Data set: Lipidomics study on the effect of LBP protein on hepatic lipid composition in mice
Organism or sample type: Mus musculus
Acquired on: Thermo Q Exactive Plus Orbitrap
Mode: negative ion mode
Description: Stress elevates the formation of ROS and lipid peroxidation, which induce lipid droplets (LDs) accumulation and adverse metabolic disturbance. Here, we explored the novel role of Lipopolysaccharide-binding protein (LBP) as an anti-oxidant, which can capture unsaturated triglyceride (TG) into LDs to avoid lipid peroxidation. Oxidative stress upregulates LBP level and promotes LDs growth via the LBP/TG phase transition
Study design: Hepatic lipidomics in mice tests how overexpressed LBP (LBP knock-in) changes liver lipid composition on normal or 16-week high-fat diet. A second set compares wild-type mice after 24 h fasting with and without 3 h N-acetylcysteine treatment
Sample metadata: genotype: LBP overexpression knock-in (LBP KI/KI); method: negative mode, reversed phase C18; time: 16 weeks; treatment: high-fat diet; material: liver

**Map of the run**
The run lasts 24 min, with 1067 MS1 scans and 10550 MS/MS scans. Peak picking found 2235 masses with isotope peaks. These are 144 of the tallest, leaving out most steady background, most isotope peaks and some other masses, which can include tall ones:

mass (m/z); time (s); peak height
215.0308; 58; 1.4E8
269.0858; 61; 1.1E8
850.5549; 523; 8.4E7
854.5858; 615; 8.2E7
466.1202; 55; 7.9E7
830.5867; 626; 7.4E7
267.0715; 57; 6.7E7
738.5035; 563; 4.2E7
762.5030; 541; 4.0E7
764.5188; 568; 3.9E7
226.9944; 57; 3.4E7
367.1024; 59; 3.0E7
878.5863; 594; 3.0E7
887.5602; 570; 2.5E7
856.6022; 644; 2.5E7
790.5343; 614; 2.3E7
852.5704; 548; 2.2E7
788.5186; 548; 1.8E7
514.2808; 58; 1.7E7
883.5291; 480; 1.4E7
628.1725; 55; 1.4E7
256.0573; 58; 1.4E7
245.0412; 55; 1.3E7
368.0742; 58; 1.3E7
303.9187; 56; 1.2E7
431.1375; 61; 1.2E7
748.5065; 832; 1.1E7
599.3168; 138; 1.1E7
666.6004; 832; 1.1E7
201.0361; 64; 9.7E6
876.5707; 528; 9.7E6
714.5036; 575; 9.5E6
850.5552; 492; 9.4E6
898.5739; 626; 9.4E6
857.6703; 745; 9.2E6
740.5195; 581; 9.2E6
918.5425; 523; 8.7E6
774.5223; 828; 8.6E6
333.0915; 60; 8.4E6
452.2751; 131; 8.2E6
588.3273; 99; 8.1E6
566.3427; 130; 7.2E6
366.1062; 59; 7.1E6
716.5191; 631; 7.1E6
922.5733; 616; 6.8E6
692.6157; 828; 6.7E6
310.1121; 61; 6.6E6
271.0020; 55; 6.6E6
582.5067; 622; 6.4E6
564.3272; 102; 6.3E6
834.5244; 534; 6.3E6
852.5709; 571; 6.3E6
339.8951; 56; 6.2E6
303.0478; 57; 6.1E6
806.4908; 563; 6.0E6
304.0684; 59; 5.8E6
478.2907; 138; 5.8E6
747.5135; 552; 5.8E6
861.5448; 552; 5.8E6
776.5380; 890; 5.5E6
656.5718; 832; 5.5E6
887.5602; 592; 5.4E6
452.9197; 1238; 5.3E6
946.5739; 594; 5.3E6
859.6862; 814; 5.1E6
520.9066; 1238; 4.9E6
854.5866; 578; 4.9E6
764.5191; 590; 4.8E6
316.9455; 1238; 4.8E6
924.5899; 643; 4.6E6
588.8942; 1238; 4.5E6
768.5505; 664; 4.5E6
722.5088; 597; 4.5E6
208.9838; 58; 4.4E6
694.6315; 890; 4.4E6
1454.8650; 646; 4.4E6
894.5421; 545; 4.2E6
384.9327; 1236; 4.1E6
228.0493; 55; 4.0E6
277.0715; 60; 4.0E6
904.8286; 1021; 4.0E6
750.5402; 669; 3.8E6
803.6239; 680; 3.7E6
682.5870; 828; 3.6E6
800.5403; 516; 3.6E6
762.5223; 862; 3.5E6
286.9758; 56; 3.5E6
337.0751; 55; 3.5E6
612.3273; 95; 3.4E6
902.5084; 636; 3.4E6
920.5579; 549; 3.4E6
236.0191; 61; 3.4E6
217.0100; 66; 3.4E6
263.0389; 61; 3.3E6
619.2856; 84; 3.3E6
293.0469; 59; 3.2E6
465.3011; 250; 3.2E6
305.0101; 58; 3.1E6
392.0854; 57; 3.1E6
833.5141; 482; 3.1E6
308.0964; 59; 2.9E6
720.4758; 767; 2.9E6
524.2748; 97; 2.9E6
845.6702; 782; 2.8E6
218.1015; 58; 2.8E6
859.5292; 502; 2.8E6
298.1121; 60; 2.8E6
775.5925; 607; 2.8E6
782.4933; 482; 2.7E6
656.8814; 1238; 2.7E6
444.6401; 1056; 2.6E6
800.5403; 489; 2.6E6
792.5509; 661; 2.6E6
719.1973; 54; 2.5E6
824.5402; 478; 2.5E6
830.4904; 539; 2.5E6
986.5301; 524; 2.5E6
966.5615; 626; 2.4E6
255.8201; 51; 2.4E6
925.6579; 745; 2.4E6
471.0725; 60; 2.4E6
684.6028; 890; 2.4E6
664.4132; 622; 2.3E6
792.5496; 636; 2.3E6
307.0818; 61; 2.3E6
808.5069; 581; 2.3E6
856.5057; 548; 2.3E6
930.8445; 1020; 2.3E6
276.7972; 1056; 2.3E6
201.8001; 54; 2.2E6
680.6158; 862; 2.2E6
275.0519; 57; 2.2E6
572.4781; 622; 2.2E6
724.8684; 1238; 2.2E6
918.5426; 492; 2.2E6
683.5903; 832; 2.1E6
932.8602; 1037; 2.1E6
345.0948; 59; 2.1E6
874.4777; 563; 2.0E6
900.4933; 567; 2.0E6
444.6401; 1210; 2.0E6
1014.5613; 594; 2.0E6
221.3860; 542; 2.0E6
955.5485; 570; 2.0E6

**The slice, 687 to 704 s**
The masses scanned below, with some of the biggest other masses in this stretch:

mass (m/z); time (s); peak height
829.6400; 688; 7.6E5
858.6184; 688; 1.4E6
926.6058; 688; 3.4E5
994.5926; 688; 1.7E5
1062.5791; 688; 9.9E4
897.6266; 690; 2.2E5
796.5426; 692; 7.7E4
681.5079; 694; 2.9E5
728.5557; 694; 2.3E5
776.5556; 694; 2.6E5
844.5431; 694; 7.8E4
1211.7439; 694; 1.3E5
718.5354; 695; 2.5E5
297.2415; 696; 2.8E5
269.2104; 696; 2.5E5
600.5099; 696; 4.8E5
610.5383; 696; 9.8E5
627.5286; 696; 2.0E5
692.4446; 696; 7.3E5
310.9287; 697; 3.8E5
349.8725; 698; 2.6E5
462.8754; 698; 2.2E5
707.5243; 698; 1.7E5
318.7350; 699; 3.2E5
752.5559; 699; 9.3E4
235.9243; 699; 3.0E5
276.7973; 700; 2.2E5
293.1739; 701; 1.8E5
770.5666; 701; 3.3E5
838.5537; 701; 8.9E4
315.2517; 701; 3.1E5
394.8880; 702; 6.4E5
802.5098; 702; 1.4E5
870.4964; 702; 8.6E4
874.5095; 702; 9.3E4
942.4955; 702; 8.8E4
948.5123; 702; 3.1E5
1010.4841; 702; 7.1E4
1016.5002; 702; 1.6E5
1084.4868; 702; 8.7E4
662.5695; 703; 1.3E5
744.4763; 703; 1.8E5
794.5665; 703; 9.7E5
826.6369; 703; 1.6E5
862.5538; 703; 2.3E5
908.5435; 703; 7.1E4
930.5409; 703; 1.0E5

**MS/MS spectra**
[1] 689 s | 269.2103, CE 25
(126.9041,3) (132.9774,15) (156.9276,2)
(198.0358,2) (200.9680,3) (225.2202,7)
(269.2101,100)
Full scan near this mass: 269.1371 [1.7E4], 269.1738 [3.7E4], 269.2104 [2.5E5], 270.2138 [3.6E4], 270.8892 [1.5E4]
Ion formula probably C16H29O3-. A better scan would help confirm this.

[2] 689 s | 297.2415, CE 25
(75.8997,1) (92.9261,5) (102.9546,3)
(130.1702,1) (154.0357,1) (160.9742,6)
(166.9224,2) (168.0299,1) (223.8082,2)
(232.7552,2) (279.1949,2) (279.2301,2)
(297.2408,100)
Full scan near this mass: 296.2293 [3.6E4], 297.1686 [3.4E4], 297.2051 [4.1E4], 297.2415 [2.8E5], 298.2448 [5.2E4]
Ion formula probably C18H33O3-.

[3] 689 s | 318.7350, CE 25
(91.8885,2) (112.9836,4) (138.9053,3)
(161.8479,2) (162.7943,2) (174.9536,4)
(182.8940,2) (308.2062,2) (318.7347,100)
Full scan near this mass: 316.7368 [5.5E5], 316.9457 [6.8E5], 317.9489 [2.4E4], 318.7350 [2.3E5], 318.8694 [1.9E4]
Reads as inorganic or metal-containing ion. (p = 0.65)

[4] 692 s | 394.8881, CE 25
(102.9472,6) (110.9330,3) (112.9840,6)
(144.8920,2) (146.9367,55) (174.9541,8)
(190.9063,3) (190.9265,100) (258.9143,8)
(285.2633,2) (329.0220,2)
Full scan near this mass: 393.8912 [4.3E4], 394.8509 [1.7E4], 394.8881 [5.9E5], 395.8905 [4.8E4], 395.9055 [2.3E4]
Reads as inorganic or metal-containing ion. (p = 0.80)

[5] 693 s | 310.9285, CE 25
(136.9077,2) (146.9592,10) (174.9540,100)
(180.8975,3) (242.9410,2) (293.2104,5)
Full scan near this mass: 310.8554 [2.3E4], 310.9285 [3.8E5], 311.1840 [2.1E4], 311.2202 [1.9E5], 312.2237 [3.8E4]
Reads as inorganic or metal-containing ion. (p = 0.80)

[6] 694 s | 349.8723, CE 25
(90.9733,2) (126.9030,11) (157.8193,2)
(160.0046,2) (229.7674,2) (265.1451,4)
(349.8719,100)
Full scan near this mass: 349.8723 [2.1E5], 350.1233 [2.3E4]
Reads as inorganic or metal-containing ion. (p = 0.80)

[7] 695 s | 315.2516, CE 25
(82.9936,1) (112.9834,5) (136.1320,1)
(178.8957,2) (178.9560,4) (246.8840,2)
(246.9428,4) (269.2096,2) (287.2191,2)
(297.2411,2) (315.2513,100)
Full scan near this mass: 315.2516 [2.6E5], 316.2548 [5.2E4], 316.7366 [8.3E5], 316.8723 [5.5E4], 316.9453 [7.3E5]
Ion formula probably C18H35O4-. A better scan would help confirm this.

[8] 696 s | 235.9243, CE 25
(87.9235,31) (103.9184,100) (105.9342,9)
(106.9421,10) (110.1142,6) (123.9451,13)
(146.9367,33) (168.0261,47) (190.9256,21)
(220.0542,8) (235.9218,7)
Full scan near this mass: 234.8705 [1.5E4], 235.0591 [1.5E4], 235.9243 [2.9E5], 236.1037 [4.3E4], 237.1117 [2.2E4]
Reads as inorganic or metal-containing ion. (p = 0.80)

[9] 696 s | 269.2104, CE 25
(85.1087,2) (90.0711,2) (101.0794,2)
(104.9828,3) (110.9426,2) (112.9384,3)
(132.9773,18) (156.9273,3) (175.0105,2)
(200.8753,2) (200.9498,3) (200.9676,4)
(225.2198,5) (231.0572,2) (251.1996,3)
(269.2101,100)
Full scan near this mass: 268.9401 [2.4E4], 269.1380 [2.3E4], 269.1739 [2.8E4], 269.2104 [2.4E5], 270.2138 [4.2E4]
Ion formula probably C16H29O3-. A better scan would help confirm this.

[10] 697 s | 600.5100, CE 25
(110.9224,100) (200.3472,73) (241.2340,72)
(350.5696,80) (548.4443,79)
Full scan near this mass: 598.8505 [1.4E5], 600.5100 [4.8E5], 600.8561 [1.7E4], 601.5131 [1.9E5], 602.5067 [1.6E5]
Ion formula probably C36H71ClNO3-. Another ion of the same compound would help confirm this. Much of the strong signal is not assigned to this ion.

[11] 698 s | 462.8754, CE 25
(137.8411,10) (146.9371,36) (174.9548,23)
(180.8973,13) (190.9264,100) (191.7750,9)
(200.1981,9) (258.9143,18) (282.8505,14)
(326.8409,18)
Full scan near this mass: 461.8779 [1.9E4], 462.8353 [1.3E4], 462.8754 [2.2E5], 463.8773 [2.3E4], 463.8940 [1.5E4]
Reads as inorganic or metal-containing ion. (p = 0.80)

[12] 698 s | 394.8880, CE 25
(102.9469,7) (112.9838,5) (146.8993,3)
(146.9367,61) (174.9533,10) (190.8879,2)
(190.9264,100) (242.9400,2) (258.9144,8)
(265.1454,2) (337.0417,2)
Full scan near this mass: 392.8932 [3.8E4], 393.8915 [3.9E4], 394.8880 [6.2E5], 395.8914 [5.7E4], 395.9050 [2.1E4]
Reads as inorganic or metal-containing ion. (p = 0.80)

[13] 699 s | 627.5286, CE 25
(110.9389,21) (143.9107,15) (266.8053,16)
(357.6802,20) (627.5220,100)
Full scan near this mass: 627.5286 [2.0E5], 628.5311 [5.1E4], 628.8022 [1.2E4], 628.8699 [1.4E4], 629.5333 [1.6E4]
Comes out with scan 10, and the two masses fit one molecule, C36H71NO3, as [M+Cl]- there and [M+NO3]- here. Going by this scan only: Reads as inorganic or metal-containing ion. (p = 0.65)

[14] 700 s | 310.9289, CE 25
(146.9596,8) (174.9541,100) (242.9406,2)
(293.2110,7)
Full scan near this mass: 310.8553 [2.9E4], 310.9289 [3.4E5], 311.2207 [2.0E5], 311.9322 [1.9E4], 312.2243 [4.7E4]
Reads as inorganic or metal-containing ion. (p = 0.80)

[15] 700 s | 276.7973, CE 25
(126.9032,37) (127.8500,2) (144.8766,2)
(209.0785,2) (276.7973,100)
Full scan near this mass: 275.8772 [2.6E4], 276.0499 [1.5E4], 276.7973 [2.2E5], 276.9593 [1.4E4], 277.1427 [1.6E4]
Reads as inorganic or metal-containing ion. (p = 0.65)

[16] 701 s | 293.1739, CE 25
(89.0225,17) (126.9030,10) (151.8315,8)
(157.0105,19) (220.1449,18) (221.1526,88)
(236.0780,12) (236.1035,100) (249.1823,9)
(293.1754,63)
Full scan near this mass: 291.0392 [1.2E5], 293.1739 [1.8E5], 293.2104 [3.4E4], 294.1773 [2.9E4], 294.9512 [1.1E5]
Formula candidates: C17H25O4- 0.88.

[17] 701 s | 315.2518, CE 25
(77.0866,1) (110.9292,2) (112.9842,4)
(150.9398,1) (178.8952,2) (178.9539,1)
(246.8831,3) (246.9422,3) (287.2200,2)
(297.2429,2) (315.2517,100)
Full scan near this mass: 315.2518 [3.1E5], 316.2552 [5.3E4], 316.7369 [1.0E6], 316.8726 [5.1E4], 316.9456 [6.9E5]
Ion formula probably C18H35O4-. A better scan would help confirm this.

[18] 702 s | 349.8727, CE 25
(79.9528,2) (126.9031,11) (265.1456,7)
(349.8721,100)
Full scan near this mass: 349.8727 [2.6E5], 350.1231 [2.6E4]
Reads as inorganic or metal-containing ion. A better scan would help confirm this. (p = 0.78)

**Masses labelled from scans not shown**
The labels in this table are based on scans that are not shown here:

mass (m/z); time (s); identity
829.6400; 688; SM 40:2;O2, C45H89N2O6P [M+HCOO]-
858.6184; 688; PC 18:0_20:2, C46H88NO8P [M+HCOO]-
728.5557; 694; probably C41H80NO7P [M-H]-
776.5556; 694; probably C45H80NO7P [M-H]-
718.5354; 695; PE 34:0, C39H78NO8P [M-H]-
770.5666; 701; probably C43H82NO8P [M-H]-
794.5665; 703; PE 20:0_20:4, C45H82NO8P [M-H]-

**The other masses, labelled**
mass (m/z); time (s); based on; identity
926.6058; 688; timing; probably [M+HCOO+HCOONa]- of the molecule that gives 858.6184 (PC 18:0_20:2)
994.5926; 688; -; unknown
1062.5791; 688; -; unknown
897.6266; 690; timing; probably [M+HCOO+HCOONa]- of the molecule that gives 829.6400 (SM 40:2;O2)
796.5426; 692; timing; probably [M-H+HCOONa]- of the molecule that gives 728.5557 (C41H80NO7P)
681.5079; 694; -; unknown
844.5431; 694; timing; probably [M-H+HCOONa]- of the molecule that gives 776.5556 (C45H80NO7P)
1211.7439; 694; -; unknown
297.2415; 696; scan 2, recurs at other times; tentatively C18H33O3- (perhaps background, or a peak's tail)
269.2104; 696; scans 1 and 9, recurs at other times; tentatively C16H29O3- (perhaps background, or a peak's tail)
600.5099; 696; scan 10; tentatively C36H71ClNO3- (the spectrum may be mixed), which with 610.5383 and 627.5286 fits [M+Cl]- of C36H71NO3
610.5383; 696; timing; probably [M+HCOO]- of the molecule that gives 600.5099 (tentatively C36H71NO3)
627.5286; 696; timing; probably [M+NO3]- of the molecule that gives 600.5099 (tentatively C36H71NO3)
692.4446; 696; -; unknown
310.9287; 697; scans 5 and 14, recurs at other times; probably an inorganic or metal-containing ion (perhaps background, or a peak's tail)
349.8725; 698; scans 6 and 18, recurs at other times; probably an inorganic or metal-containing ion (perhaps background, or a peak's tail)
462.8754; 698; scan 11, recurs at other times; probably an inorganic or metal-containing ion (perhaps background, or a peak's tail)
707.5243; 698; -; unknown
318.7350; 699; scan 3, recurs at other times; probably an inorganic or metal-containing ion (perhaps background, or a peak's tail)
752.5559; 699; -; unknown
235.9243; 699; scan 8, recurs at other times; probably an inorganic or metal-containing ion (perhaps background, or a peak's tail)
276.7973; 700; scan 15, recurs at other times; probably an inorganic or metal-containing ion (perhaps background, or a peak's tail)
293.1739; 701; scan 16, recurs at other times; unknown (perhaps background, or a peak's tail)
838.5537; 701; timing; probably [M-H+HCOONa]- of the molecule that gives 770.5666 (C43H82NO8P)
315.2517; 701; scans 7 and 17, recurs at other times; tentatively C18H35O4- (perhaps background, or a peak's tail)
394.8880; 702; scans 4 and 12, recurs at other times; probably an inorganic or metal-containing ion (perhaps background, or a peak's tail)
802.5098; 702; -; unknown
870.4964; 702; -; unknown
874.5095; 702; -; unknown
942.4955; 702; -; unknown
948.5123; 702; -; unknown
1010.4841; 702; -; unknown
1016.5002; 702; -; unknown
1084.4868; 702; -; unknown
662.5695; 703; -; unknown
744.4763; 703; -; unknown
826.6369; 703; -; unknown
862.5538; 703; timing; probably [M-H+HCOONa]- of the molecule that gives 794.5665 (PE 20:0_20:4)
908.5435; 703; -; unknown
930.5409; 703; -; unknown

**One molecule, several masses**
- At 688 s, 2 masses probably come from one molecule, PC 18:0_20:2 (C46H88NO8P): 858.6184 [M+HCOO]- and 926.6058 [M+HCOO+HCOONa]-.
- At 688 s, 2 masses probably come from one molecule, SM 40:2;O2 (C45H89N2O6P): 829.6400 [M+HCOO]- and 897.6266 [M+HCOO+HCOONa]-.
- At 694 s, 2 masses probably come from one molecule, C45H80NO7P: 776.5556 [M-H]- and 844.5431 [M-H+HCOONa]-.
- At 694 s, 2 masses probably come from one molecule, C41H80NO7P: 728.5557 [M-H]- and 796.5426 [M-H+HCOONa]-.
- At 696 s, 3 masses probably come from one molecule, C36H71NO3: 600.5099 [M+Cl]-, 610.5383 [M+HCOO]- and 627.5286 [M+NO3]-.
- At 701 s, 2 masses probably come from one molecule, C43H82NO8P: 770.5666 [M-H]- and 838.5537 [M-H+HCOONa]-.
- At 703 s, 2 masses probably come from one molecule, PE 20:0_20:4 (C45H82NO8P): 794.5665 [M-H]- and 862.5538 [M-H+HCOONa]-.